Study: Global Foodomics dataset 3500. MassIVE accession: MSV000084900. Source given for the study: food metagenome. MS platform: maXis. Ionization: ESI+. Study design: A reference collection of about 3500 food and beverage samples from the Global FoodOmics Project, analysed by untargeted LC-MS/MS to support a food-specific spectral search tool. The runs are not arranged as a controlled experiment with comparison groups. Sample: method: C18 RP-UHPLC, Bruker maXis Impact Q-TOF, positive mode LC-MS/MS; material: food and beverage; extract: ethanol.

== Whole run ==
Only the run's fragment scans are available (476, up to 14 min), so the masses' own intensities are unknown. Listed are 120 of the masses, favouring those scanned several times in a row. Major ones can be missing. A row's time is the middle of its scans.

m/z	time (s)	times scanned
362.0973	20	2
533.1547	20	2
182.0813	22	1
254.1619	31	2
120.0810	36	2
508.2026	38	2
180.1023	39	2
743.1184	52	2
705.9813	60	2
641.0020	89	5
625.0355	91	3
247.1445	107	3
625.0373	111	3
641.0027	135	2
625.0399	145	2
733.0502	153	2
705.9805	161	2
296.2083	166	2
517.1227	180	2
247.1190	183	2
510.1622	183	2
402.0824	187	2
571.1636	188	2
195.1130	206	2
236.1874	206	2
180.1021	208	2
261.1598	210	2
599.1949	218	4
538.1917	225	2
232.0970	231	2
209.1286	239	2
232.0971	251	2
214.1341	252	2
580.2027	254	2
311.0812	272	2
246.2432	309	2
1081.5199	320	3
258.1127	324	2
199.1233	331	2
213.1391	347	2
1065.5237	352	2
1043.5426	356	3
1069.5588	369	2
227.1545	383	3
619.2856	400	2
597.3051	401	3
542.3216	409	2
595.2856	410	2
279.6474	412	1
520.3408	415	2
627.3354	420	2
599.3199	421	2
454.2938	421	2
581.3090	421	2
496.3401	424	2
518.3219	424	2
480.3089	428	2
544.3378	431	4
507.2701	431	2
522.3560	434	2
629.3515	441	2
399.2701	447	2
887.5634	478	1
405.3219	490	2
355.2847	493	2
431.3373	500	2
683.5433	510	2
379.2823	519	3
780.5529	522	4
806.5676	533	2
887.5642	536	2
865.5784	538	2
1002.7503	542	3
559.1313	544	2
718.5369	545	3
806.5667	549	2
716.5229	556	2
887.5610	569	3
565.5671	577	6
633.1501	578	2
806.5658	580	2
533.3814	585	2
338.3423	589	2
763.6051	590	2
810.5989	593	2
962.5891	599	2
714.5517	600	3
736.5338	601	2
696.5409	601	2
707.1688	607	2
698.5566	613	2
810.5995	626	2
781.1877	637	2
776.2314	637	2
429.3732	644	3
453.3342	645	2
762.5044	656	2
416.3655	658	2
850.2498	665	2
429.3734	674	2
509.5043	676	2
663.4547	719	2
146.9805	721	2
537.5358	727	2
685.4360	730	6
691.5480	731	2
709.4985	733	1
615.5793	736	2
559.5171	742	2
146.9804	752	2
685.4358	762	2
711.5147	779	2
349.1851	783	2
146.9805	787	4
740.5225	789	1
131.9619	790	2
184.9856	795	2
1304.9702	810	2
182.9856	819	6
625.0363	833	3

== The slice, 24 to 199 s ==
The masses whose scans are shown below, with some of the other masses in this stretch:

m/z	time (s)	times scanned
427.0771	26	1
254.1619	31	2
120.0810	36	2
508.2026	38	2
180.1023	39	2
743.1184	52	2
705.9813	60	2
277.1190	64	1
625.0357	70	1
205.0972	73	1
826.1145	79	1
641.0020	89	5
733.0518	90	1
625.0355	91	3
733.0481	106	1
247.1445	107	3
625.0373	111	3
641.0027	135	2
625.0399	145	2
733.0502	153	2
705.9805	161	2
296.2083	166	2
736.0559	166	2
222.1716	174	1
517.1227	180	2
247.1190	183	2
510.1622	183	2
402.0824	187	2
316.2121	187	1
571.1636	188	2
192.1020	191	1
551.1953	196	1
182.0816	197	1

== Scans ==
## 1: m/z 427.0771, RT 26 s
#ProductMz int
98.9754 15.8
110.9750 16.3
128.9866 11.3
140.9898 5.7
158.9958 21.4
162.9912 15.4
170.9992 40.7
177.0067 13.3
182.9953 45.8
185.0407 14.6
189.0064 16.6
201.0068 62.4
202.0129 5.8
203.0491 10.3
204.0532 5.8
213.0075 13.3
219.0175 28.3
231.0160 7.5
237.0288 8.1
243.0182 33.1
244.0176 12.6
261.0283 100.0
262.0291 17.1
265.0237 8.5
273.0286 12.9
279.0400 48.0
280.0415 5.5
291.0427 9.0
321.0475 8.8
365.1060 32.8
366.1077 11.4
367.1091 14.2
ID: Reads as metal adduct ion.

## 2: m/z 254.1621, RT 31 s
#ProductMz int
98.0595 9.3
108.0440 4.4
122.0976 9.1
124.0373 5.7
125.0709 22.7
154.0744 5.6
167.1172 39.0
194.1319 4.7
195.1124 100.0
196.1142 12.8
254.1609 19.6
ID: [M+H]+ of C11H19N5O2; a weak lead is Verpacamide A, NC(N)=NCCCC1NC(=O)C2CCCN2C1=O or something close to it. Class: Carboxylic acids and derivatives.
Annotated peaks: 254.1609: C11H20N5O2+ (precursor) | 167.1172: C7H13N5+• | 125.0709: C6H9N2O+ | 122.0976: C8H12N+ | 108.0440: C6H6NO+ | 98.0595: C5H8NO+

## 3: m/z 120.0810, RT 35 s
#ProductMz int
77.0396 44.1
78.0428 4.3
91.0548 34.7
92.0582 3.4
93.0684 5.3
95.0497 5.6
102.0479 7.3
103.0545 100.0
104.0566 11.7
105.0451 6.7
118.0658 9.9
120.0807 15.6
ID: The ion is C8H10N+. This scan alone may not settle the call.
Annotated peaks: 120.0807: C8H10N+ (precursor) | 103.0545: C8H7+ loss of NH3 | 91.0548: C7H7+ loss of CH3N | 77.0396: C6H5+ loss of C2H5N

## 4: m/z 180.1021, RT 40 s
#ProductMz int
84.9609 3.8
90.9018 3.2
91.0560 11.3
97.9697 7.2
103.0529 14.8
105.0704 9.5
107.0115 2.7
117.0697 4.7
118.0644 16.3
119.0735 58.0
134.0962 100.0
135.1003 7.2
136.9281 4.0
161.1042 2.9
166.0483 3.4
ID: Likely formula C10H13NO2 ([M+H]+, ion C10H14NO2+). This scan alone may not settle the call.
Candidates for C10H13NO2 [M+H]+, with the chance of each: 0.12 CC(N)(Cc1ccccc1)C(=O)O | 0.07 fusaric acid, CCCCc1ccc(C(=O)O)nc1 | 0.07 p-Methyl-phenylalanine, Cc1ccc(CC(N)C(=O)O)cc1 | 0.74 not listed
Annotated peaks: 134.0962: C9H12N+ loss of CH2O2 | 119.0735: C8H9N+• | 117.0697: C9H9+ loss of CH5NO2 | 105.0704: C8H9+ loss of C2H5NO2

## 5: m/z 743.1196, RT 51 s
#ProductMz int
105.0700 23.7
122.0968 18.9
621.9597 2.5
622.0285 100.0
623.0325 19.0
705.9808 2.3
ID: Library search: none. No confident formula. Low-mass fragments fit 122.0968 C8H12N+, 105.0700 C8H9+.

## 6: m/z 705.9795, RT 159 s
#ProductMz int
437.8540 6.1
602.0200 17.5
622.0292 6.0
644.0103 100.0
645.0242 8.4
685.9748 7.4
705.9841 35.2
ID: Ion C19H22FKNO20S2+; neutral C19H22FNO20S2, RDBE 9; structure open.
Annotated peaks: 705.9841: C19H22FKNO20S2+ (precursor) | 685.9748: C19H21KNO20S2+ loss of HF | 644.0103: C19H22FKO19S+• | 622.0292: C19H21KNO20+ loss of HFS2 | 602.0200: C17H20FKO20+•

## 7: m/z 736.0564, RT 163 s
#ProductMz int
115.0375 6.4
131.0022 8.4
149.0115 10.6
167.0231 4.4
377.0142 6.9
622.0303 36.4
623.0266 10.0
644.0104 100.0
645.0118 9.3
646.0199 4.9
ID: Ion C29H15FN7O16+; neutral C29H14FN7O16, RDBE 26; structure open.

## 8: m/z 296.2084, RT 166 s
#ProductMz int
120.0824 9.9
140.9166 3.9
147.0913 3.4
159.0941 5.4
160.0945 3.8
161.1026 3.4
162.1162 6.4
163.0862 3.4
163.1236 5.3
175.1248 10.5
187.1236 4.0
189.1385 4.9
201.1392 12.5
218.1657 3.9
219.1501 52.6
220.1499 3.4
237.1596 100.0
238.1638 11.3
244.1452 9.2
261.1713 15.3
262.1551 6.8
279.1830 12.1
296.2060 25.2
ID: Ion formula probably C14H26N5O2+.
Annotated peaks: 296.2060: C14H26N5O2+ (precursor) | 279.1830: C14H23N4O2+ loss of NH3 | 261.1713: C14H21N4O+ loss of H2O + NH3 | 237.1596: C13H21N2O2+ loss of CH5N3 | 219.1501: C13H19N2O+ loss of CH7N3O | 201.1392: C13H17N2+ | 189.1385: C12H17N2+ | 187.1236: C12H15N2+ | 163.1236: C10H15N2+

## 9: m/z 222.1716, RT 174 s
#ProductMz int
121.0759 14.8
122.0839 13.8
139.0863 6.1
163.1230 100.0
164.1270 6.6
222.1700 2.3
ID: Likely formula C11H19N5 ([M+H]+, ion C11H20N5+). Class: Diazines.
Annotated peaks: 222.1700: C11H20N5+ (precursor) | 163.1230: C10H15N2+ loss of CH5N3 | 122.0839: C7H10N2+• | 121.0759: C7H9N2+

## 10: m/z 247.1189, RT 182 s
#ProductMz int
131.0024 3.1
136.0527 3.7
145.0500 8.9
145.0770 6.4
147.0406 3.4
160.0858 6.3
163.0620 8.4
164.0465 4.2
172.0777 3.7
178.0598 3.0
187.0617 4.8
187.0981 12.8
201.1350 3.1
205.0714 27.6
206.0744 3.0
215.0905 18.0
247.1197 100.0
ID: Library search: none. No confident formula. Mass differences fit C3H6 to 205.0714, C2H4O2 to 187.0981. Low-mass fragments fit 145.0770 C9H9N2+, 145.0500 C6H9O4+.

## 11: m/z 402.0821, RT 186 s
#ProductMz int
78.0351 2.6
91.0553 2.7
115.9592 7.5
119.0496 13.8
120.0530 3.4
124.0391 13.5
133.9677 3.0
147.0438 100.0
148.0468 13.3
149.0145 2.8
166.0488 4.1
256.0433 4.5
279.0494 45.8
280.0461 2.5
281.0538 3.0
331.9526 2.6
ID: Likely formula C19H15NO9 ([M+H]+, ion C19H16NO9+). Class: Carboxylic acids and derivatives.
Candidates for C19H15NO9 [M+H]+, with the chance of each: 0.21 O=C(C=Cc1ccc(O)cc1)OC(C(=O)O)C(OC(=O)c1cccnc1)C(=O)O (in silico) | 0.79 not listed
Annotated peaks: 147.0438: C9H7O2+ | 124.0391: C6H6NO2+ | 119.0496: C8H7O+

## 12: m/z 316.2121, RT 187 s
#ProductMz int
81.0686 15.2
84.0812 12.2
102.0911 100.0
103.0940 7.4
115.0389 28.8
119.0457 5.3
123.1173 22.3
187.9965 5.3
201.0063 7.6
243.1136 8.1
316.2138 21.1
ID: Likely formula C16H29NO5 ([M+H]+, ion C16H30NO5+). Class: Fatty Acyls.
Candidates for C16H29NO5 [M+H]+, with the chance of each: 0.11 COC(=O)CCC(=O)OCCN1C(C)(C)CC(O)CC1(C)C | 0.03 CC1(C)CC(OC(=O)CCCC(=O)O)CC(C)(C)N1CCO (in silico) | 0.03 COC(=O)CCC(=O)OC1CC(C)(C)N(CCO)C(C)(C)C1 (in silico) | 0.83 not listed
Annotated peaks: 316.2138: C16H30NO5+ (precursor) | 123.1173: C9H15+ | 115.0389: C5H7O3+ | 102.0911: C5H12NO+ | 84.0812: C5H10N+

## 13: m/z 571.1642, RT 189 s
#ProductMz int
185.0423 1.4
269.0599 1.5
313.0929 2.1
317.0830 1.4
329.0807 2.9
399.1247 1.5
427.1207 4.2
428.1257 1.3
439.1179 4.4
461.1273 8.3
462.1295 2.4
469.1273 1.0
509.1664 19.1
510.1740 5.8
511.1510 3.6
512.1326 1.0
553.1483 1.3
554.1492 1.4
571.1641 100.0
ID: Likely formula C23H32O15 ([M+Na]+, ion C23H32NaO15+).

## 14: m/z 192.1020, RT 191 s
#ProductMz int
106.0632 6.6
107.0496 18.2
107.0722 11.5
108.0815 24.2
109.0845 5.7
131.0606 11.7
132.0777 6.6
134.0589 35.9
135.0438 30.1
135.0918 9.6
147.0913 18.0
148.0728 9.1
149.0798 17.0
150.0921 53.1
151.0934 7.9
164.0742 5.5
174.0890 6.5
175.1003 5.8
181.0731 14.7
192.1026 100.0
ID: Ion formula probably C11H14NO2+. This ion alone may not settle the call.

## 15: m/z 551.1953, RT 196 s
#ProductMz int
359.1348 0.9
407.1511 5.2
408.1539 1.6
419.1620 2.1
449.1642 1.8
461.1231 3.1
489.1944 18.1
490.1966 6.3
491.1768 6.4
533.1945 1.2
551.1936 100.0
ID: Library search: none. Formula candidates: C26H30F3N4O4S+ 0.17.

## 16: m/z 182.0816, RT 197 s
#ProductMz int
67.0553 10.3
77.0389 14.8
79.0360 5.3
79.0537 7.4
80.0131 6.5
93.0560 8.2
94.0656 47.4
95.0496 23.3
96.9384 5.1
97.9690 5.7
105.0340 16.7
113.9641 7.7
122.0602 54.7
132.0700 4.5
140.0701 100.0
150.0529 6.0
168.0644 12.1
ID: Ion formula probably C9H12NO3+. Possibly formed in the source.
Annotated peaks: 140.0701: C7H10NO2+ loss of C2H2O | 122.0602: C7H8NO+ loss of C2H4O2 | 105.0340: C7H5O+ loss of C2H7NO2 | 95.0496: C6H7O+ loss of C3H5NO2 | 94.0656: C6H8N+ loss of C3H4O3 | 80.0131: C4H2NO+ | 79.0537: C6H7+ | 77.0389: C6H5+ | 67.0553: C5H7+

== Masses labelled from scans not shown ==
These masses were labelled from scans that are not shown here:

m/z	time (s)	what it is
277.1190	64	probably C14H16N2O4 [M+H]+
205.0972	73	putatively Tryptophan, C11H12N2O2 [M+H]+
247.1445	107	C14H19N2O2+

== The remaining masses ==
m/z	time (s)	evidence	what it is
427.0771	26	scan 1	probably a metal adduct ion
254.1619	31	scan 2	tentatively Verpacamide A or an isomer, C11H19N5O2 [M+H]+
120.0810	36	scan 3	probably C8H10N+
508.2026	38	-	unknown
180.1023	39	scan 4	probably C10H13NO2 [M+H]+
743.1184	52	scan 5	unknown
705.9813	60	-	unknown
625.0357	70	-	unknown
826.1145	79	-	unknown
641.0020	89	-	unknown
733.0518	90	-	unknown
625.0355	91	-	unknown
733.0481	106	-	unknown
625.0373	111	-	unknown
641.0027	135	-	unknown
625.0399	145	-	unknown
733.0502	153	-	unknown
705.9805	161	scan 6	C19H22FKNO20S2+
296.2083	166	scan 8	tentatively C14H26N5O2+
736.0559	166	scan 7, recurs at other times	C29H15FN7O16+ (perhaps background, or a peak's tail)
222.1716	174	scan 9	probably C11H19N5 [M+H]+
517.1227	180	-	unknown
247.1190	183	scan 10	unknown
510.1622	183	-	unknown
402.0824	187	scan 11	probably C19H15NO9 [M+H]+
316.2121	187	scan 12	probably C16H29NO5 [M+H]+
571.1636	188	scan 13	probably C23H32O15 [M+Na]+
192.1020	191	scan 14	tentatively C11H14NO2+
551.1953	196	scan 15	unknown
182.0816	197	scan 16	tentatively C9H12NO3+